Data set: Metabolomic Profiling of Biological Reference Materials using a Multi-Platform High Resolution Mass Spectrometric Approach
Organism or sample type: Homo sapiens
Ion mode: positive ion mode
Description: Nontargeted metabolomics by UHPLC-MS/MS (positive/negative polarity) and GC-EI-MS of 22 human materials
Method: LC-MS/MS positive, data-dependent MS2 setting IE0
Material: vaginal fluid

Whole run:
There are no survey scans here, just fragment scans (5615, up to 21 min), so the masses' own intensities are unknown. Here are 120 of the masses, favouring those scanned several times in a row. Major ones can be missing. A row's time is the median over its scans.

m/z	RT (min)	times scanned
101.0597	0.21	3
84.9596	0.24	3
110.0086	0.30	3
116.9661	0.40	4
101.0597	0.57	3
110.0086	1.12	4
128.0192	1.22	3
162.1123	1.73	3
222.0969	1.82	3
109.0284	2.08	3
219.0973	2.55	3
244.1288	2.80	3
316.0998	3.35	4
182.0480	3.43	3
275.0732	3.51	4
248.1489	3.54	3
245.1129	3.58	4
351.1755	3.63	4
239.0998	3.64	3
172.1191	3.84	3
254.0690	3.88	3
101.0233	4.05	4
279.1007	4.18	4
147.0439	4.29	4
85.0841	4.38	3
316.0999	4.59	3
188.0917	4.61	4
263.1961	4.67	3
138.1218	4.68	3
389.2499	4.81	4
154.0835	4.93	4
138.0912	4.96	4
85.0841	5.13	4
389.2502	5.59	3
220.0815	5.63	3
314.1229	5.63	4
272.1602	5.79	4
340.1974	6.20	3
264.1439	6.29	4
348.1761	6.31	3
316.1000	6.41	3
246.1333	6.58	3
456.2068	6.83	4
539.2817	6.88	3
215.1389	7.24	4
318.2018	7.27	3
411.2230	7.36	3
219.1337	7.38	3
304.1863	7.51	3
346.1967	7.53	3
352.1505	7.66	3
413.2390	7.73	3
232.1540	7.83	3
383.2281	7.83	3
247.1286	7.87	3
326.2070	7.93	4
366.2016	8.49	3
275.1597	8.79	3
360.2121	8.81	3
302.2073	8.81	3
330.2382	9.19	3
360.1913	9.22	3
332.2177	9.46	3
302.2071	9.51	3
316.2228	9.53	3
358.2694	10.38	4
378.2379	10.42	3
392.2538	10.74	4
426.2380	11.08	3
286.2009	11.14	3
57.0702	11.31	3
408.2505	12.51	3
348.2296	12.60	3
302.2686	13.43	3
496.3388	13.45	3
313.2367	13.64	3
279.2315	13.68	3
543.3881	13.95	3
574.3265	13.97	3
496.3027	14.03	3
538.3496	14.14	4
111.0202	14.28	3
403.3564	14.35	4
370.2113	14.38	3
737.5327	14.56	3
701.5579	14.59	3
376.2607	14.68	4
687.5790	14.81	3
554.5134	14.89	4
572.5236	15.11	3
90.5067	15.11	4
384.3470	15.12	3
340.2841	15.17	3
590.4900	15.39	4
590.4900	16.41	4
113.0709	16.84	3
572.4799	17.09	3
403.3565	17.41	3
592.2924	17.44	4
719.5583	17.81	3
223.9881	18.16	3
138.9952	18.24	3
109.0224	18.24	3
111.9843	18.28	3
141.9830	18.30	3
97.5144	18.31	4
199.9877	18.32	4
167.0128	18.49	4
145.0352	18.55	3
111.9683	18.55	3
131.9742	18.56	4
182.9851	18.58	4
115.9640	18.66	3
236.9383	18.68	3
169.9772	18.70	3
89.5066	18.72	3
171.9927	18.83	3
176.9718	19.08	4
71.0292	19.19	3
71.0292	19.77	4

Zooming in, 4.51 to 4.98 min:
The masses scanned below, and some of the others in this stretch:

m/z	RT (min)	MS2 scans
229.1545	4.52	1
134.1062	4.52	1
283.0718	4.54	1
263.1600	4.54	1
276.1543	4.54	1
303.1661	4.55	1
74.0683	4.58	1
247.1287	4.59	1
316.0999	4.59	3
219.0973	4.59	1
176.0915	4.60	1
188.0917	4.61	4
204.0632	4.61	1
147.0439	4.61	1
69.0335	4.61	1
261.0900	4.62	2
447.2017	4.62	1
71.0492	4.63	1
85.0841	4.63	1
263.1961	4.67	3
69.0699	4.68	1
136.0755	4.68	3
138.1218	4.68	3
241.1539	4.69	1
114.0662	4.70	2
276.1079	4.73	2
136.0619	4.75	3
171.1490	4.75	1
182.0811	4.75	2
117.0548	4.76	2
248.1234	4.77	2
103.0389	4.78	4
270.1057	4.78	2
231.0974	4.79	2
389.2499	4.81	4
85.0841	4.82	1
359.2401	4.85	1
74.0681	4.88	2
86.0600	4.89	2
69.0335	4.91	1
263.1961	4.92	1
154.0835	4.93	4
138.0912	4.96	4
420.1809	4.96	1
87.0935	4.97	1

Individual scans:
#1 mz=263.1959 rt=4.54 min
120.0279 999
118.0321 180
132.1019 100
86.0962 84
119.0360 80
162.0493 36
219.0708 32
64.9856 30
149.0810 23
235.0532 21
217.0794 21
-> By mass alone: 132.1019 C6H14NO2+, 86.0962 C5H12N+.

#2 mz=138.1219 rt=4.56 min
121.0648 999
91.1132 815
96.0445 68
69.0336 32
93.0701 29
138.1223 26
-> No confident match or formula.

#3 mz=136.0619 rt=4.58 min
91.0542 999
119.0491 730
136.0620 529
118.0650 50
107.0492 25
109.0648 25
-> Ion formula C5H6N5+; adduct and structure open. Some main peaks are unassigned, so the spectrum may be mixed.

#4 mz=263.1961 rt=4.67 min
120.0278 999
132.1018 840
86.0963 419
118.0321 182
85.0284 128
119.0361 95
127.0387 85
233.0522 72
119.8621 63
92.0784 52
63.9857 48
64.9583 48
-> The ion at 132.1018 would be the monomer if this is a proton-bound dimer. By mass alone: 132.1018 C6H14NO2+, 86.0963 C5H12N+. Possible markers: 86.0963 (leucine or isoleucine immonium).

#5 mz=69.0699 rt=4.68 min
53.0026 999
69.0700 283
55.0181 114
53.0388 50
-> Tentative composition C5H9+.

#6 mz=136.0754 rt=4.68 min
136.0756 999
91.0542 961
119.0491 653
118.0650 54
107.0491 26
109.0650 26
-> Ion formula C8H10NO+; adduct and structure open. May be an in-source fragment.
Peaks: 136.0756 C8H10NO+ precursor; 119.0491 C8H7O+ (loss of NH3); 118.0650 C8H8N+ (loss of H2O); 91.0542 C7H7+ (loss of CH3NO)

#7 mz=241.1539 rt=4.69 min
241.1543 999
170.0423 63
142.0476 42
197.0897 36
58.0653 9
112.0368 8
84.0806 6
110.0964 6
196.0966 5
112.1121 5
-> By mass alone: 112.1121 C7H14N+, 110.0964 C7H12N+, 84.0806 C5H10N+, 58.0653 C3H8N+.

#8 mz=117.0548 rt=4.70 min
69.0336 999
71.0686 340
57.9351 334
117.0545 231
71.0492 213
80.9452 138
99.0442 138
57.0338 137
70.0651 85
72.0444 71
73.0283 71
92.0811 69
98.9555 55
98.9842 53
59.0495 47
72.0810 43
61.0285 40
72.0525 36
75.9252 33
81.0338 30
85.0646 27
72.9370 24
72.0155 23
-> Likely formula C5H8O3 ([M+H]+, ion C5H9O3+).
Peaks: 117.0545 C5H9O3+ precursor; 99.0442 C5H7O2+ (loss of H2O); 73.0283 C3H5O2+ (loss of C2H4O); 71.0492 C4H7O+ (loss of CH2O2); 69.0336 C4H5O+ (loss of CH4O2); 61.0285 C2H5O2+ (loss of C3H4O); 59.0495 C3H7O+ (loss of C2H2O2); 57.0338 C3H5O+ (loss of C2H4O2)

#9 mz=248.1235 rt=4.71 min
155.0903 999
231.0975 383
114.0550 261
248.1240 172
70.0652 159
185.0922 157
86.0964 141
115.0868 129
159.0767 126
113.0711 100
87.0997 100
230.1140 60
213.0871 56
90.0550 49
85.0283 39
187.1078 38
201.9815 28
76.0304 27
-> Tentative composition C9H18N3O5+. Class: Carboxylic acids and derivatives.
Peaks: 248.1240 C9H18N3O5+ precursor; 231.0975 C9H15N2O5+ (loss of NH3); 230.1140 C9H16N3O4+ (loss of H2O); 213.0871 C9H13N2O4+ (loss of H2O + NH3); 185.0922 C8H13N2O3+ (loss of CH5NO2); 159.0767 C6H11N2O3+ (loss of C3H7NO2); 115.0868 C5H11N2O+ (loss of C4H7NO4); 114.0550 C5H8NO2+ (loss of C4H10N2O3); 113.0711 C5H9N2O+ (loss of C4H9NO4); 90.0550 C3H8NO2+ (loss of C6H10N2O3); 86.0964 C5H12N+ (loss of C4H6N2O5); 70.0652 C4H8N+ (loss of C5H10N2O5)

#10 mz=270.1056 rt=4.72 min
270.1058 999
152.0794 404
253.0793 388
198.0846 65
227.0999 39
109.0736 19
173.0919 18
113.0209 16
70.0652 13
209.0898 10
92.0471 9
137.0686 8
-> Likely formula C9H17N3O5 ([M+Na]+, ion C9H17N3NaO5+).
Peaks: 270.1058 C9H17N3NaO5+ precursor; 253.0793 C9H14N2NaO5+ (loss of NH3); 227.0999 C8H16N2NaO4+ (loss of HNCO); 198.0846 C6H13N3NaO3+ (loss of C3H4O2); 173.0919 C7H13N2O3+ (loss of C2H4NNaO2); 152.0794 C5H11N3NaO+ (loss of C4H6O4); 113.0209 C3H6NaO3+ (loss of C6H11N3O2); 109.0736 C4H10N2Na+ (loss of C5H7NO5)
Structure candidates for C9H17N3O5 [M+Na]+, most likely first: CC(O)C(=O)NC(CCCNC(N)=O)C(=O)O (in silico) (0.13); not listed (0.87)

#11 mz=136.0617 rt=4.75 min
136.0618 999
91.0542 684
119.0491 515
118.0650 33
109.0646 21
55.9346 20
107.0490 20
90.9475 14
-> Ion formula C5H6N5+; adduct and structure open.

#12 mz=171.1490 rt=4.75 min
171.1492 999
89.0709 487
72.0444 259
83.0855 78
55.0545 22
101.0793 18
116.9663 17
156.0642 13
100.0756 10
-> Likely formula C9H18N2O ([M+H]+, ion C9H19N2O+).
Peaks: 171.1492 C9H19N2O+ precursor; 89.0709 C3H9N2O+ (loss of C6H10); 83.0855 C6H11+ (loss of C3H8N2O); 72.0444 C3H6NO+ (loss of C6H13N); 55.0545 C4H7+ (loss of C5H12N2O)
Structure candidates for C9H18N2O [M+H]+, most likely first: 3-Cyclohexyl-1,1-dimethylurea, CN(C)C(=O)NC1CCCCC1 (0.28); not listed (0.72)

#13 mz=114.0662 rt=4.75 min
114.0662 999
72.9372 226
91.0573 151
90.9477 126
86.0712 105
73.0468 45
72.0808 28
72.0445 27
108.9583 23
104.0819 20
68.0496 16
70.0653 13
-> Ion formula C4H8N3O+; adduct and structure open. This scan alone may not settle the call.

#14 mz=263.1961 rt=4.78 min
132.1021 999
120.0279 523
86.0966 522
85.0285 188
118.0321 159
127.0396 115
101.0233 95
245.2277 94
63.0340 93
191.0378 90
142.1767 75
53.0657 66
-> Tentative composition C12H27N2O4+. This scan alone may not settle the call.
Peaks: 132.1021 C6H14NO2+ (loss of C6H13NO2); 127.0396 C6H7O3+; 101.0233 C4H5O3+; 86.0966 C5H12N+ (loss of C7H15NO4); 85.0285 C4H5O2+

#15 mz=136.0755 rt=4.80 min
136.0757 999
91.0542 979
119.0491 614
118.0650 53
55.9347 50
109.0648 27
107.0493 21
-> Ion formula C8H10NO+; adduct and structure open. May be an in-source fragment.
Peaks: 136.0757 C8H10NO+ precursor; 119.0491 C8H7O+ (loss of NH3); 118.0650 C8H8N+ (loss of H2O); 91.0542 C7H7+ (loss of CH3NO)

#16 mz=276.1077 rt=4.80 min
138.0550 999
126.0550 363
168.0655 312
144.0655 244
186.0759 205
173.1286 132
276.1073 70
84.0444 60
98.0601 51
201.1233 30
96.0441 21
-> Ion formula C11H18NO7+; adduct and structure open.
Peaks: 276.1073 C11H18NO7+ precursor; 186.0759 C8H12NO4+ (loss of C3H6O3); 168.0655 C8H10NO3+ (loss of C3H8O4); 144.0655 C6H10NO3+ (loss of C5H8O4); 138.0550 C7H8NO2+ (loss of C4H10O5); 126.0550 C6H8NO2+ (loss of C5H10O5); 98.0601 C5H8NO+ (loss of C6H10O6); 84.0444 C4H6NO+ (loss of C7H12O6)

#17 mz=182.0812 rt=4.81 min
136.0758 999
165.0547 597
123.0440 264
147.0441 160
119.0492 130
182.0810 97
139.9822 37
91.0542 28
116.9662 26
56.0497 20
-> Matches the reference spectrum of Tyrosine. Formula C9H11NO3, ion [M+H]+, structure c1(CC(N)C(=O)O)ccc(O)cc1.
Peaks: 182.0810 C9H12NO3+ precursor; 165.0547 C9H9O3+ (loss of NH3); 147.0441 C9H7O2+ (loss of H2O + NH3); 136.0758 C8H10NO+ (loss of CH2O2); 123.0440 C7H7O2+ (loss of C2H5NO); 119.0492 C8H7O+ (loss of CH5NO2); 91.0542 C7H7+ (loss of C2H5NO3)

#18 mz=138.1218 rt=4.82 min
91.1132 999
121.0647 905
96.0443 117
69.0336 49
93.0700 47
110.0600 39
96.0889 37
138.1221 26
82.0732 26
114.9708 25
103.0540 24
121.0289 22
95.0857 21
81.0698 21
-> No confident match or formula.

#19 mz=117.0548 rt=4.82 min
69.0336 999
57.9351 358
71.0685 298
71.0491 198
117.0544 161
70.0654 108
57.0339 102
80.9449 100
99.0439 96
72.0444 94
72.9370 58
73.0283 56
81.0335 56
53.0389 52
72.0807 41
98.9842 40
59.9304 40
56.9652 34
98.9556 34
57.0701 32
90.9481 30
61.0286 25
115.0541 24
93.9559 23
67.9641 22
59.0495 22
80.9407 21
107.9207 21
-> Losses from the precursor: CH2O2 to 71.0491, C2H4O2 to 57.0339. By mass alone: 99.0439 C5H7O2+, 73.0283 C3H5O2+, 72.0444 C3H6NO+, 71.0491 C4H7O+, 69.0336 C4H5O+, 57.0339 C3H5O+, 53.0389 C4H5+.

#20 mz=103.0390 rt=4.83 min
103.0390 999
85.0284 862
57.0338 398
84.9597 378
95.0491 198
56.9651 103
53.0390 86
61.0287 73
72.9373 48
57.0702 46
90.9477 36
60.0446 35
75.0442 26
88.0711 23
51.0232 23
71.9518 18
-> Likely formula C4H6O3 ([M+H]+, ion C4H7O3+).
Peaks: 103.0390 C4H7O3+ precursor; 85.0284 C4H5O2+ (loss of H2O); 61.0287 C2H5O2+ (loss of C2H2O); 57.0338 C3H5O+ (loss of CH2O2)
Structure candidates for C4H6O3 [M+H]+, most likely first: Acetoacetic acid, CC(=O)CC(=O)O (0.09); O=C1CC(O)CO1 (0.06); 3,4-dihydroxybut-3-en-2-one, CC(=O)C(O)=CO (0.05); not listed (0.80)

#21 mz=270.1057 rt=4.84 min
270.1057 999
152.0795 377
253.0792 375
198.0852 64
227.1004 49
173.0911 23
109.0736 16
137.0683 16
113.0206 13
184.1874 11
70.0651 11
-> Likely formula C9H17N3O5 ([M+Na]+, ion C9H17N3NaO5+).
Peaks: 270.1057 C9H17N3NaO5+ precursor; 253.0792 C9H14N2NaO5+ (loss of NH3); 227.1004 C8H16N2NaO4+ (loss of HNCO); 198.0852 C6H13N3NaO3+ (loss of C3H4O2); 173.0911 C7H13N2O3+ (loss of C2H4NNaO2); 152.0795 C5H11N3NaO+ (loss of C4H6O4); 137.0683 C5H10N2NaO+ (loss of C4H7NO4); 109.0736 C4H10N2Na+ (loss of C5H7NO5)
Structure candidates for C9H17N3O5 [M+Na]+, most likely first: CC(O)C(=O)NC(CCCNC(N)=O)C(=O)O (in silico) (0.13); not listed (0.87)

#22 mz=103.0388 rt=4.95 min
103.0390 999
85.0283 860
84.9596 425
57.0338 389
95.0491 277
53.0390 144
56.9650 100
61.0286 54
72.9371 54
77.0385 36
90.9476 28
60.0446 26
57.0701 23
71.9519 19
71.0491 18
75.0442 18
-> Likely formula C4H6O3 ([M+H]+, ion C4H7O3+).
Peaks: 103.0390 C4H7O3+ precursor; 85.0283 C4H5O2+ (loss of H2O); 61.0286 C2H5O2+ (loss of C2H2O); 57.0338 C3H5O+ (loss of CH2O2)
Structure candidates for C4H6O3 [M+H]+, most likely first: Acetoacetic acid, CC(=O)CC(=O)O (0.09); O=C1CC(O)CO1 (0.06); 3,4-dihydroxybut-3-en-2-one, CC(=O)C(O)=CO (0.05); not listed (0.80)

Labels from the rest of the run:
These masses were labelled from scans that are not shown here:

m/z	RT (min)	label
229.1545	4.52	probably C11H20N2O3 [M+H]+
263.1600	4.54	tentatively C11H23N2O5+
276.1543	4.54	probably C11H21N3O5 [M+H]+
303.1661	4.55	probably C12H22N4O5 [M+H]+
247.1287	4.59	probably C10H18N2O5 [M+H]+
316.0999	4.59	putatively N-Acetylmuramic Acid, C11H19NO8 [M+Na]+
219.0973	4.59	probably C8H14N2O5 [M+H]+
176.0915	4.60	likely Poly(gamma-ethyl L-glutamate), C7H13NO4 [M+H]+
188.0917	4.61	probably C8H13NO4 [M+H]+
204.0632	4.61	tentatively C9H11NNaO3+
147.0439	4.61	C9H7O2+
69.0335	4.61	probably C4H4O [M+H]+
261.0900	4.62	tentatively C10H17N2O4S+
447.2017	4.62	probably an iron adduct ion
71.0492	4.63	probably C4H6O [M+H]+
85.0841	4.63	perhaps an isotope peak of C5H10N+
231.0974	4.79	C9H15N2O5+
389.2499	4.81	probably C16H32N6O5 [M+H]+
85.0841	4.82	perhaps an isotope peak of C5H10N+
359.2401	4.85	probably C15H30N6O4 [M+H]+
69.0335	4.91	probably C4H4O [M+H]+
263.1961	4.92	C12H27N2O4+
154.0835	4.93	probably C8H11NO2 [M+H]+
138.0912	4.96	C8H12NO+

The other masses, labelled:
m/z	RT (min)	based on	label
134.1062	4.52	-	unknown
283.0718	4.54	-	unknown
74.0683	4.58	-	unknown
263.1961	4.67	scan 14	tentatively C12H27N2O4+
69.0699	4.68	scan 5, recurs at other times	tentatively C5H9+ (perhaps background, or a peak's tail)
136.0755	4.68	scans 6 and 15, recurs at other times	C8H10NO+ (perhaps background, or a peak's tail)
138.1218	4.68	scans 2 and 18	unknown
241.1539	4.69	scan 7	unknown
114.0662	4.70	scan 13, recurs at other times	probably C4H8N3O+ (perhaps background, or a peak's tail)
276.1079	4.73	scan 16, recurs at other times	C11H18NO7+ (perhaps background, or a peak's tail)
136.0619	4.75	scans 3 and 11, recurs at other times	probably C5H6N5+ (the spectrum may be mixed) (perhaps background, or a peak's tail)
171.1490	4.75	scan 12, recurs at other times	probably C9H18N2O [M+H]+ (perhaps background, or a peak's tail)
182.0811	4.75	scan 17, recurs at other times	putatively Tyrosine, C9H11NO3 [M+H]+ (perhaps background, or a peak's tail)
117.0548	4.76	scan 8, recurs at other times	probably C5H8O3 [M+H]+ (perhaps background, or a peak's tail)
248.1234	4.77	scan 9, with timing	probably [M+H]+ of the molecule that gives 270.1057 (C9H17N3O5)
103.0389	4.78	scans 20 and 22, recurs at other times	probably C4H6O3 [M+H]+ (perhaps background, or a peak's tail)
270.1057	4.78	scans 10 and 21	probably C9H17N3O5 [M+Na]+
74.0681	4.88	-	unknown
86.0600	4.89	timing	probably [M+NH4]+ of the molecule that gives 69.0335 (C4H4O)
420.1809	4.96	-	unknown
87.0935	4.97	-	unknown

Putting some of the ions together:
- At 4.78 min, 2 masses probably come from one molecule, C9H17N3O5: 270.1057 [M+Na]+ and 248.1234 [M+H]+.
- At 4.91 min, 2 masses probably come from one molecule, C4H4O: 69.0335 [M+H]+ and 86.0600 [M+NH4]+.